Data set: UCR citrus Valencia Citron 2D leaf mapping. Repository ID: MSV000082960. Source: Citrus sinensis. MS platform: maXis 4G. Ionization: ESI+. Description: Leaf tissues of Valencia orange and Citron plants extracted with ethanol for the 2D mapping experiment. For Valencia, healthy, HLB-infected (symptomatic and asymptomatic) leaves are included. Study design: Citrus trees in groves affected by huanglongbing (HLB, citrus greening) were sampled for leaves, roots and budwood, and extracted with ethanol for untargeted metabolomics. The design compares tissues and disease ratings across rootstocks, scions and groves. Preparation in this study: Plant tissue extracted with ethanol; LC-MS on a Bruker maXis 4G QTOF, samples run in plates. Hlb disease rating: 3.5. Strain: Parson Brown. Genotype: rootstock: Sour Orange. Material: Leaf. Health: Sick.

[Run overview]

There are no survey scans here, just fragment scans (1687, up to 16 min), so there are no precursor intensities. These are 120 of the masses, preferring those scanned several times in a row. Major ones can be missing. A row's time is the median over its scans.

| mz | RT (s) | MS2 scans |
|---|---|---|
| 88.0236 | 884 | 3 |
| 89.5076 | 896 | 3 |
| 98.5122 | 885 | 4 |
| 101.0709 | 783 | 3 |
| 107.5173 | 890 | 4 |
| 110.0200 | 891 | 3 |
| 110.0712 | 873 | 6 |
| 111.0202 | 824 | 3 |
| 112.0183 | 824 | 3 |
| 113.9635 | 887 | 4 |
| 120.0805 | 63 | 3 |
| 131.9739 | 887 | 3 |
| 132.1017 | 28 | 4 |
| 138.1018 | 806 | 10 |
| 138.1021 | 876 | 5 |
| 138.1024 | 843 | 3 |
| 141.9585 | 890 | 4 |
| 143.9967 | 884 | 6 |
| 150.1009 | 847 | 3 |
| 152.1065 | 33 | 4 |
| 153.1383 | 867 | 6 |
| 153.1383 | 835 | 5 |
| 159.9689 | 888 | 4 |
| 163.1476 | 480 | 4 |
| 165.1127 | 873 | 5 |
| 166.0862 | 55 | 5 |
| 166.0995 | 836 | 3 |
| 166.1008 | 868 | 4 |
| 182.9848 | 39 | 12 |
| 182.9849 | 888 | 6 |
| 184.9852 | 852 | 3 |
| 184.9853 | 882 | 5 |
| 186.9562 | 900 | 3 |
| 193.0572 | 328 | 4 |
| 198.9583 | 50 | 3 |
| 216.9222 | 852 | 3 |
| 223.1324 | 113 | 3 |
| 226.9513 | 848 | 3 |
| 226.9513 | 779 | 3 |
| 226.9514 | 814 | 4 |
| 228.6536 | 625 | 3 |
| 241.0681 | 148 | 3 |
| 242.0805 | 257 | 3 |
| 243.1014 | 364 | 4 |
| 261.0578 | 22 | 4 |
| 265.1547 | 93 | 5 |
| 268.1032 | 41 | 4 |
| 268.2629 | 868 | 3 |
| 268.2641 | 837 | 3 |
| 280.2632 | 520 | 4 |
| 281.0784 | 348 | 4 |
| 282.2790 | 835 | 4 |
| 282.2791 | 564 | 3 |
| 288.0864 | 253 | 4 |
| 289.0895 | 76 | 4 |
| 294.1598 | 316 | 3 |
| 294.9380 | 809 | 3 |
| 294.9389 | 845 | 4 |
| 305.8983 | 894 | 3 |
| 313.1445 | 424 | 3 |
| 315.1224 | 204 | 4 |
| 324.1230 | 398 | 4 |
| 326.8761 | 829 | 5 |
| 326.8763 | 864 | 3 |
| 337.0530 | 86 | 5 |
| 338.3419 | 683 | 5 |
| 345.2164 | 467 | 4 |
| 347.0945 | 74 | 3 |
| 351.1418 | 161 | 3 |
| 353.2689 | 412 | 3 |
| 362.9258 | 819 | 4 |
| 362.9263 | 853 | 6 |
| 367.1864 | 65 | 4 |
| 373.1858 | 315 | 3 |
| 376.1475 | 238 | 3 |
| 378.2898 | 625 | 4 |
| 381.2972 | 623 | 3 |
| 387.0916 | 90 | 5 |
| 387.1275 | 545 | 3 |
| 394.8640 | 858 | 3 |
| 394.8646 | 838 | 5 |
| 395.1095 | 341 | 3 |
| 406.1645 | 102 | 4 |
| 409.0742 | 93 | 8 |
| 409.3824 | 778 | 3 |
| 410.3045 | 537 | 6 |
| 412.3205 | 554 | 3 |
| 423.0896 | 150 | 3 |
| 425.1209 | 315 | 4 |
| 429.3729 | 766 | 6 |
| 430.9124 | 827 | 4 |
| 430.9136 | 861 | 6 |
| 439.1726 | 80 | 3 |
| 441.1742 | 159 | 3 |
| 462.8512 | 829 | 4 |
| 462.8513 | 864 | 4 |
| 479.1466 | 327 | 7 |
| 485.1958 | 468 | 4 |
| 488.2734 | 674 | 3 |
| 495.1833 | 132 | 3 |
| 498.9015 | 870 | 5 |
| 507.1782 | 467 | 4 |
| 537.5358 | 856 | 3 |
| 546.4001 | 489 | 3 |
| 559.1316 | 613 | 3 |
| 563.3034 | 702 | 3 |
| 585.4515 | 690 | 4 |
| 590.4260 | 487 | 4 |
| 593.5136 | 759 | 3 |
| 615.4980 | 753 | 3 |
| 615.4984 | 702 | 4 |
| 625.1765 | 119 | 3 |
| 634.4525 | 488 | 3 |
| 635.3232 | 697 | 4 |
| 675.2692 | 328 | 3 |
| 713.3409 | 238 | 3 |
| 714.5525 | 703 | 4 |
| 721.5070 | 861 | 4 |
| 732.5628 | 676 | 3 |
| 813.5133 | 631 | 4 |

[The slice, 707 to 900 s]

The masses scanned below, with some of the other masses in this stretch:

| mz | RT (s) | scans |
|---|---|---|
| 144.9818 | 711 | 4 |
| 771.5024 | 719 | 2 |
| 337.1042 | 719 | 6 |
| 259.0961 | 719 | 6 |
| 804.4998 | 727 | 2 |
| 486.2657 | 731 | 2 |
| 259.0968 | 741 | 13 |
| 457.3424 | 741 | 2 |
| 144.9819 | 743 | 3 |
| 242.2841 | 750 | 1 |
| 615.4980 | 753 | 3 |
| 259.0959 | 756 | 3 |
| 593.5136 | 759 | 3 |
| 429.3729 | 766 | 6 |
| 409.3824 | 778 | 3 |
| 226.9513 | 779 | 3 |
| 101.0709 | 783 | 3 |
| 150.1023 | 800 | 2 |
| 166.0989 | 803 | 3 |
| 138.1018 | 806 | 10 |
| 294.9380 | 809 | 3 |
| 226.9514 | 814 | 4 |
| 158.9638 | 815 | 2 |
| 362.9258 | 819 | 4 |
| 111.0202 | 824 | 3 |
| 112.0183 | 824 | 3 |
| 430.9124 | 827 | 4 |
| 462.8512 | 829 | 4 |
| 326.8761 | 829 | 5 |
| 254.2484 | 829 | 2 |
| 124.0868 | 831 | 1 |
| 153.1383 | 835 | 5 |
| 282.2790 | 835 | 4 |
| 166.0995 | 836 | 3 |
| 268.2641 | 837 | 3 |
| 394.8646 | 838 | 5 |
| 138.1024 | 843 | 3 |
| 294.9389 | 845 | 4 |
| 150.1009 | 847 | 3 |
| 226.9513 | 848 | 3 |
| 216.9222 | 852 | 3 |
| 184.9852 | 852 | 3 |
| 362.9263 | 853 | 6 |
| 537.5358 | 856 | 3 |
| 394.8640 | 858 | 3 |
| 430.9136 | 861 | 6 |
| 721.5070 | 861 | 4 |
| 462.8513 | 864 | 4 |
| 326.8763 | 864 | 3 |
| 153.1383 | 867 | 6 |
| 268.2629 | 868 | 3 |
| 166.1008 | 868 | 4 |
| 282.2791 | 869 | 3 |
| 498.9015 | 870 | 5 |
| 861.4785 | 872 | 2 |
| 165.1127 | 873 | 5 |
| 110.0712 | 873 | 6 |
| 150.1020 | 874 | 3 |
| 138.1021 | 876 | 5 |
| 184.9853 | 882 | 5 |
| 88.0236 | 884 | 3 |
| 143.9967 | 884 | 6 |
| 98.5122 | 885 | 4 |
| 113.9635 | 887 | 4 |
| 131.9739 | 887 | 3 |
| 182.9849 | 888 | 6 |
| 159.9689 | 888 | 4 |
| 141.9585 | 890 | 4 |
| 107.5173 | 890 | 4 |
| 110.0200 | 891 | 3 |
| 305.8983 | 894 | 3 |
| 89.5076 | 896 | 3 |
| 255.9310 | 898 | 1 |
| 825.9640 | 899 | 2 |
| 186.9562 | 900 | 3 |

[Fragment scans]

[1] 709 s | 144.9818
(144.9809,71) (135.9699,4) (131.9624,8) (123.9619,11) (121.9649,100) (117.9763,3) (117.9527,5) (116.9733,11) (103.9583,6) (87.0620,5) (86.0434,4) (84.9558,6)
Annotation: Reads as inorganic or metal-containing ion. Estimated probability 0.80.

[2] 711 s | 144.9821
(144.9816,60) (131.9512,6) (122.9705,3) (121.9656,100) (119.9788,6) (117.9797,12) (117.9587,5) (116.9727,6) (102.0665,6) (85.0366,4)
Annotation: Ion formula probably C2H7ClO3P+. A better scan would help confirm this. Some main peaks are unassigned, so the spectrum may be mixed.

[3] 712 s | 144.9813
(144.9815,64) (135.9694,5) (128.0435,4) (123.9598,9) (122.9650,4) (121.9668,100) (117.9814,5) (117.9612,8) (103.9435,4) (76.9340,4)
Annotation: Ion formula probably C2H7ClO3P+. A better scan would help confirm this. Some main peaks are unassigned, so the spectrum may be mixed.

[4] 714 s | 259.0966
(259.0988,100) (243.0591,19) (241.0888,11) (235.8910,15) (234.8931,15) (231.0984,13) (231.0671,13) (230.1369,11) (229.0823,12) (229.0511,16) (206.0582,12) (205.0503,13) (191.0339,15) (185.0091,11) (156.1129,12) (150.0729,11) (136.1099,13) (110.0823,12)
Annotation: Neutral losses: C5H8 to 191.0339. Ion formula probably C15H15O4+.

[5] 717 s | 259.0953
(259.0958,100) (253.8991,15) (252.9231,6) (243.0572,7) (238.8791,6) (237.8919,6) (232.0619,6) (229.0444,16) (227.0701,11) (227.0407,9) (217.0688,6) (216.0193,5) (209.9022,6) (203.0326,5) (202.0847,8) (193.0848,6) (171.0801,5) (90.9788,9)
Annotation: Neutral losses: CH4O to 227.0701, C4H8 to 203.0326. The ion is C15H15O4+. A better scan would help confirm this.

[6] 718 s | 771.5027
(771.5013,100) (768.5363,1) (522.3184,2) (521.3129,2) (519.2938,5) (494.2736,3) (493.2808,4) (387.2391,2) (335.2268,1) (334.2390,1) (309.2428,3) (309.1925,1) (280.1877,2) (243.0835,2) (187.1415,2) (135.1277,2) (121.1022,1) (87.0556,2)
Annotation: Low-mass fragments fit 121.1022 C9H13+, 87.0556 C3H7N2O+.

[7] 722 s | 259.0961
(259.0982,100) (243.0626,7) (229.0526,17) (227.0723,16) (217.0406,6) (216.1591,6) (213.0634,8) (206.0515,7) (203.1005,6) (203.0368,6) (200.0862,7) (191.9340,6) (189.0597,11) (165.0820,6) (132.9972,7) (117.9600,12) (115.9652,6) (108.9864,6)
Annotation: Ion formula probably C15H15O4+.

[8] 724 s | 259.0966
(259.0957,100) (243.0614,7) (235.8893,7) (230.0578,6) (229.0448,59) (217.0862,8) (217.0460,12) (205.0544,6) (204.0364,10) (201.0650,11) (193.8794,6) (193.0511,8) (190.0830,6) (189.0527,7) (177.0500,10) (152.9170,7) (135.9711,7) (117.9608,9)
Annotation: Neutral losses: C2H2O to 217.0862. Fragments: 217.0862 C13H13O3+, 193.0511 C10H9O4+. Ion formula probably C15H15O4+.

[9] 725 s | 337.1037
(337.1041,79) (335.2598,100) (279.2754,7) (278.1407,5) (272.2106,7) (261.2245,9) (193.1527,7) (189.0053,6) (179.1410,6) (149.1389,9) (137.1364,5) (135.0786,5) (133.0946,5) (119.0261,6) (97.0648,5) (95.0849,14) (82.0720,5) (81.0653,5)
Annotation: Ion formula probably C18H18NaO5+. A better scan would help confirm this.

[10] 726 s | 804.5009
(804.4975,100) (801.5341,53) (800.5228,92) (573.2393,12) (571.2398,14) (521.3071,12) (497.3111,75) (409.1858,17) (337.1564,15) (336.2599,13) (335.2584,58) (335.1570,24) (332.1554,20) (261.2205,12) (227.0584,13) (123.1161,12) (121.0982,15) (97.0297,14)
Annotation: Low-mass fragments fit 97.0297 C5H5O2+.

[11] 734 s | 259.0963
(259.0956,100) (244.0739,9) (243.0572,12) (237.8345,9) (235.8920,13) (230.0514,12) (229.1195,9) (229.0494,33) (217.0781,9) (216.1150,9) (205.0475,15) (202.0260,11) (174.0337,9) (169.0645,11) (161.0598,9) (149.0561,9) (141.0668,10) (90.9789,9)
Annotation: Ion formula probably C15H15O4+.

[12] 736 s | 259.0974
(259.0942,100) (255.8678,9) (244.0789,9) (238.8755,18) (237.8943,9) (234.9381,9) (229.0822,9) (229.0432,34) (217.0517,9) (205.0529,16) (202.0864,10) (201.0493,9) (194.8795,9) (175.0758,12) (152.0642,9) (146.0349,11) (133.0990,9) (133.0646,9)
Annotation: Neutral losses: C3H6 to 217.0517. Assigned ions: 175.0758 C11H11O2+, 133.0646 C9H9O+. Ion formula probably C15H15O4+.

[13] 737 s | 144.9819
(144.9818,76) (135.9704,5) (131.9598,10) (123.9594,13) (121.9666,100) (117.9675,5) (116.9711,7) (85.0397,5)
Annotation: Reads as inorganic or metal-containing ion. Estimated probability 0.80.

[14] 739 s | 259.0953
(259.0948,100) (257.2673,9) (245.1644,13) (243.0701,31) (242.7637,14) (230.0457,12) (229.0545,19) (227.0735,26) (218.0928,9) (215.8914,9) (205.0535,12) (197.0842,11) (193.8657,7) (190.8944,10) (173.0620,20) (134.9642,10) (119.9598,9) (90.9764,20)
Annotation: The ion is C15H15O4+. A better scan would help confirm this. Some main peaks are unassigned, so the spectrum may be mixed.

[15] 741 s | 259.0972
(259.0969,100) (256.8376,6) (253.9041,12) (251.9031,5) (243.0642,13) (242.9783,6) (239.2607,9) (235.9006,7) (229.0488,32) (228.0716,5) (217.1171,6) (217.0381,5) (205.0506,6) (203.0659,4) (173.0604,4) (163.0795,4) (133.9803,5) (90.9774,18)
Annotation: Ion formula probably C15H15O4+.

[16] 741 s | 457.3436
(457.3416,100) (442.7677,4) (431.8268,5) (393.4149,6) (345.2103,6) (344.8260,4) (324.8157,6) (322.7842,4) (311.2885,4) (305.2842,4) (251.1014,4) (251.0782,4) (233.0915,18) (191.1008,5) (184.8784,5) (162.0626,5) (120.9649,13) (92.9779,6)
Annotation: Tentatively Tris(2-ethylhexyl)phosphate, CCCCC(CC)COP(=O)(OCC(CC)CCCC)OCC(CC)CCCC (C24H51O4P, [M+Na]+).

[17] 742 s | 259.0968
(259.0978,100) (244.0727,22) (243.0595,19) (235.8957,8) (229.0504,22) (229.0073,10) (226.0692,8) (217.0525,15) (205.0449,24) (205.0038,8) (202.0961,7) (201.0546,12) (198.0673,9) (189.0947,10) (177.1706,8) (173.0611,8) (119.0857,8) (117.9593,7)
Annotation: The ion is C15H15O4+.

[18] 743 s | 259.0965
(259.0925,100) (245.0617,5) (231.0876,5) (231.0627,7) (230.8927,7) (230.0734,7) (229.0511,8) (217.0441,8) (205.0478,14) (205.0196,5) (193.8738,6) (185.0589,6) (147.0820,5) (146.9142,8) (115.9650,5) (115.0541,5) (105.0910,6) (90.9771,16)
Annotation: Low-mass fragments fit 115.0541 C9H7+, 105.0910 C5H13O2+.

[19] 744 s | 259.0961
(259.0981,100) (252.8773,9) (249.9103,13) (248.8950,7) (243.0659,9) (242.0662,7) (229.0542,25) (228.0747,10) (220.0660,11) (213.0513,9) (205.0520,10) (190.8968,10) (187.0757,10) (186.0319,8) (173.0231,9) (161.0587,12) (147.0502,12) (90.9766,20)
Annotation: The ion is C15H15O4+. A better scan would help confirm this.

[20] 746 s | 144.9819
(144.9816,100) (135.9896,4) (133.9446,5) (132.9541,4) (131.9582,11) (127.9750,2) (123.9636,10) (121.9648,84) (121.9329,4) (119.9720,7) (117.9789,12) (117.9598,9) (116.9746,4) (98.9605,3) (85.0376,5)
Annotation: Reads as inorganic or metal-containing ion. Estimated probability 0.80.

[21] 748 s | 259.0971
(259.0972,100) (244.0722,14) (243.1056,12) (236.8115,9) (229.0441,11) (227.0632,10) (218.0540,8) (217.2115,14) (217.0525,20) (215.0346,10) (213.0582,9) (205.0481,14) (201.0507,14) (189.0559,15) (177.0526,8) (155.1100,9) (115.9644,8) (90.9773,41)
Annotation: Likely formula C15H14O4 ([M+H]+, ion C15H15O4+).

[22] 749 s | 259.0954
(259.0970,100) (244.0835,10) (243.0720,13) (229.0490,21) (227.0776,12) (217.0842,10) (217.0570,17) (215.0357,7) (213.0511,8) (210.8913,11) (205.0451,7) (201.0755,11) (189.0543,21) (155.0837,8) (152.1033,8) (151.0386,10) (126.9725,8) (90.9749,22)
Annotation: Neutral losses: C2H2O to 217.0842. The ion is C15H15O4+. A better scan would help confirm this.

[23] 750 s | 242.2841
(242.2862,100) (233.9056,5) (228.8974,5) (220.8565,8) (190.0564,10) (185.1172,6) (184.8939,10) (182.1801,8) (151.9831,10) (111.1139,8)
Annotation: Ion formula probably C16H36N+.

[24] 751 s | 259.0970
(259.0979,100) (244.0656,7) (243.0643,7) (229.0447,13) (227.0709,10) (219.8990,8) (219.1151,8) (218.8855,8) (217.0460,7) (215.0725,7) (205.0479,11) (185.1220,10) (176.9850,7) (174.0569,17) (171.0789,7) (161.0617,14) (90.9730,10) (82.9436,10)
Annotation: Neutral losses: CH4O to 227.0709. The ion is C15H15O4+. A better scan would help confirm this.

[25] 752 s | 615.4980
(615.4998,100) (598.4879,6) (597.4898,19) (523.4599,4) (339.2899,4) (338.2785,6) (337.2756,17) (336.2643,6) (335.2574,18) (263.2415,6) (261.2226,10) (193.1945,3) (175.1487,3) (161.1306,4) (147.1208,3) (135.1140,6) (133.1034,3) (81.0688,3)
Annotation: Neutral losses: H2O to 597.4898. Fragments: 597.4898 C39H65O4+, 335.2574 C21H35O3+. Likely formula C39H66O5 ([M+H]+, ion C39H67O5+). Estimated probability 0.83.

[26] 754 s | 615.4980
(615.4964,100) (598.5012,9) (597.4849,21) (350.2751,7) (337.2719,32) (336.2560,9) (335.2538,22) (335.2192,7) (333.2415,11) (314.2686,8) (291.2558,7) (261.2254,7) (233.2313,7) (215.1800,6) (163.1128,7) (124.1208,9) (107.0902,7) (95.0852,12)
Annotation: Neutral losses: H2O to 597.4849. The ion is C37H68NaO5+. This ion alone may not settle the call.

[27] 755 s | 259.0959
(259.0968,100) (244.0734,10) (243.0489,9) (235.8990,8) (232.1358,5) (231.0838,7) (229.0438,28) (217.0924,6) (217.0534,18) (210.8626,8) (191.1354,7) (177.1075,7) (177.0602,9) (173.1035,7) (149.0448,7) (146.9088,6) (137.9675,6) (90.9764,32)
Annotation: The ion is C15H15O4+. A better scan would help confirm this.

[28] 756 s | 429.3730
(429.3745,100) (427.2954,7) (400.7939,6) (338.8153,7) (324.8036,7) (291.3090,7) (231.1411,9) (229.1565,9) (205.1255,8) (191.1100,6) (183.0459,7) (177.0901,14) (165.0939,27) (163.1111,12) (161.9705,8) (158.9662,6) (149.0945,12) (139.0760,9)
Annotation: Ion formula probably C29H49O2+.

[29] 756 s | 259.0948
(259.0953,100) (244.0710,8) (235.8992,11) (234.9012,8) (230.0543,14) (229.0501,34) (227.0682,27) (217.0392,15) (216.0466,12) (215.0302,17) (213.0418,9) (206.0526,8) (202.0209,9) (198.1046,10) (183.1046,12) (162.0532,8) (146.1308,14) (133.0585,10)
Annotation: Neutral losses: CH4O to 227.0682. The ion is C15H15O4+. A better scan would help confirm this.

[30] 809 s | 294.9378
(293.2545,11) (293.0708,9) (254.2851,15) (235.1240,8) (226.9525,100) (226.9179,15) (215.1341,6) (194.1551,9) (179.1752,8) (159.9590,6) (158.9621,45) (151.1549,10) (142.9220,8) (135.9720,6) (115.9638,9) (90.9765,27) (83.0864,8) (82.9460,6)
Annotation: Reads as salt cluster ion. A better scan would help confirm this. Estimated probability 0.94.

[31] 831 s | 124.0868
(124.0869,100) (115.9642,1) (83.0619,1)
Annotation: Ion formula probably C6H10N3+. Possibly formed in the source.

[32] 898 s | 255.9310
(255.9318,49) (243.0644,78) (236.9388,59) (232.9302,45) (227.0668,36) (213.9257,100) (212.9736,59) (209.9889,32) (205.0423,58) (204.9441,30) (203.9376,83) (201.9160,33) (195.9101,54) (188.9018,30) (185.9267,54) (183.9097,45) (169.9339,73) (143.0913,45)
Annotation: Neutral losses: C2H4O2 to 195.9101.

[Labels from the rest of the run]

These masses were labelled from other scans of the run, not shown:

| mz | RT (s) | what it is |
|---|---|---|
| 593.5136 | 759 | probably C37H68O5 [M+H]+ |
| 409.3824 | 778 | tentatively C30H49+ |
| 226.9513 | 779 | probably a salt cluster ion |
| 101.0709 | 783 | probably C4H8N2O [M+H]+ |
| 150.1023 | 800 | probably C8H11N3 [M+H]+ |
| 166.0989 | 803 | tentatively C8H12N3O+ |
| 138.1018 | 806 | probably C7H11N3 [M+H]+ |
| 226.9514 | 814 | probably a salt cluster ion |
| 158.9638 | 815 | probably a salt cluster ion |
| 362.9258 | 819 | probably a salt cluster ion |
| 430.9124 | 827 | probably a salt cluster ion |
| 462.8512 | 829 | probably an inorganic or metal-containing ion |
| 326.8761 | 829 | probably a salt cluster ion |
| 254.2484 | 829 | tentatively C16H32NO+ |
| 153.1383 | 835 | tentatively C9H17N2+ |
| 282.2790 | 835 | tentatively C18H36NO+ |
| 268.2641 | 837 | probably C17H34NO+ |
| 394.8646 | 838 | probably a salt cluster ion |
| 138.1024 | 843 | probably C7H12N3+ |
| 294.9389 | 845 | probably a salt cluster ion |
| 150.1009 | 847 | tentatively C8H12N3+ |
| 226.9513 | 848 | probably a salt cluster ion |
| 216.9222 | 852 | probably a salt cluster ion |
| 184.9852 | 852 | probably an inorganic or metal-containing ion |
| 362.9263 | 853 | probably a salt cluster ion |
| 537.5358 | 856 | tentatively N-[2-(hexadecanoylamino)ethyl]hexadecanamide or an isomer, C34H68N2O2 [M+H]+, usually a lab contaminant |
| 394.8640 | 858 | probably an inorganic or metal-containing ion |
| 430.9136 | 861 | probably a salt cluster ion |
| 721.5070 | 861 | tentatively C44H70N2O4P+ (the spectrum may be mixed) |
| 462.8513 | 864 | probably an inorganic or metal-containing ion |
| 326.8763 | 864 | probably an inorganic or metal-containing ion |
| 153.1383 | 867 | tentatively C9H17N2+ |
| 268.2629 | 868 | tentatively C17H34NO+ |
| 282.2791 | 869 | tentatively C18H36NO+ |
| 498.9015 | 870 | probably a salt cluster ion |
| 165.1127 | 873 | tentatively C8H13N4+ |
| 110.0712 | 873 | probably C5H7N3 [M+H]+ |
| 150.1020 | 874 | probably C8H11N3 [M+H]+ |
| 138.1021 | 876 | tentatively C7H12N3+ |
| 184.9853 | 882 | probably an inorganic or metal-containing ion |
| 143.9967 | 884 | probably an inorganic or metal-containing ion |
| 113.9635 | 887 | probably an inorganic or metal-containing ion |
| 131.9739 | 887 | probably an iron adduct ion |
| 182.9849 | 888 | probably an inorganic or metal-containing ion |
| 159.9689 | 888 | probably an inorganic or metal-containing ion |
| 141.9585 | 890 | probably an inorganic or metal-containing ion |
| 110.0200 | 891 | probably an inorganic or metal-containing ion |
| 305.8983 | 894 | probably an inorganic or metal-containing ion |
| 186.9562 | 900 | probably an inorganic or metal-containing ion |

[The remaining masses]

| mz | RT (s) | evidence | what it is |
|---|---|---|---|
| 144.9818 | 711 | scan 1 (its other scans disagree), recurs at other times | probably an inorganic or metal-containing ion (perhaps background, or a peak's tail) |
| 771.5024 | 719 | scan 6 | no label |
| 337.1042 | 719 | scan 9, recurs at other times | tentatively C18H18NaO5+ (perhaps background, or a peak's tail) |
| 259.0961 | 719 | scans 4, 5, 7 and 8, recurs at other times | tentatively C15H15O4+ (perhaps background, or a peak's tail) |
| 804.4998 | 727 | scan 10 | no label |
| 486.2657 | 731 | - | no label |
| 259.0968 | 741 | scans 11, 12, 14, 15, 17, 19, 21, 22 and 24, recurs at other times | probably C15H14O4 [M+H]+ (perhaps background, or a peak's tail) |
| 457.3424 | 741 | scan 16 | tentatively Tris(2-ethylhexyl)phosphate, C24H51O4P [M+Na]+, usually a lab contaminant |
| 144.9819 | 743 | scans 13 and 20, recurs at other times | probably an inorganic or metal-containing ion (perhaps background, or a peak's tail) |
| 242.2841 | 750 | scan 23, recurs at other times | tentatively C16H36N+ (perhaps background, or a peak's tail) |
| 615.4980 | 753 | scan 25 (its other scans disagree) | probably C39H66O5 [M+H]+ |
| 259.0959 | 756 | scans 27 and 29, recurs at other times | probably C15H15O4+ (perhaps background, or a peak's tail) |
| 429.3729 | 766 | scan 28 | tentatively C29H49O2+ |
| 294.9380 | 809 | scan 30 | probably a salt cluster ion |
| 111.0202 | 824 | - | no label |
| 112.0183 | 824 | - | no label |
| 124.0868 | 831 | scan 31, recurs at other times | tentatively C6H10N3+ (perhaps background, or a peak's tail) |
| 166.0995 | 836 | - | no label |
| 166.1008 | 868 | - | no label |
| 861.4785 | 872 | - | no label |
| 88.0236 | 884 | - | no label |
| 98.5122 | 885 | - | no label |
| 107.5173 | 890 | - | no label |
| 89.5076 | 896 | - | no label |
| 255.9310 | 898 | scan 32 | no label |
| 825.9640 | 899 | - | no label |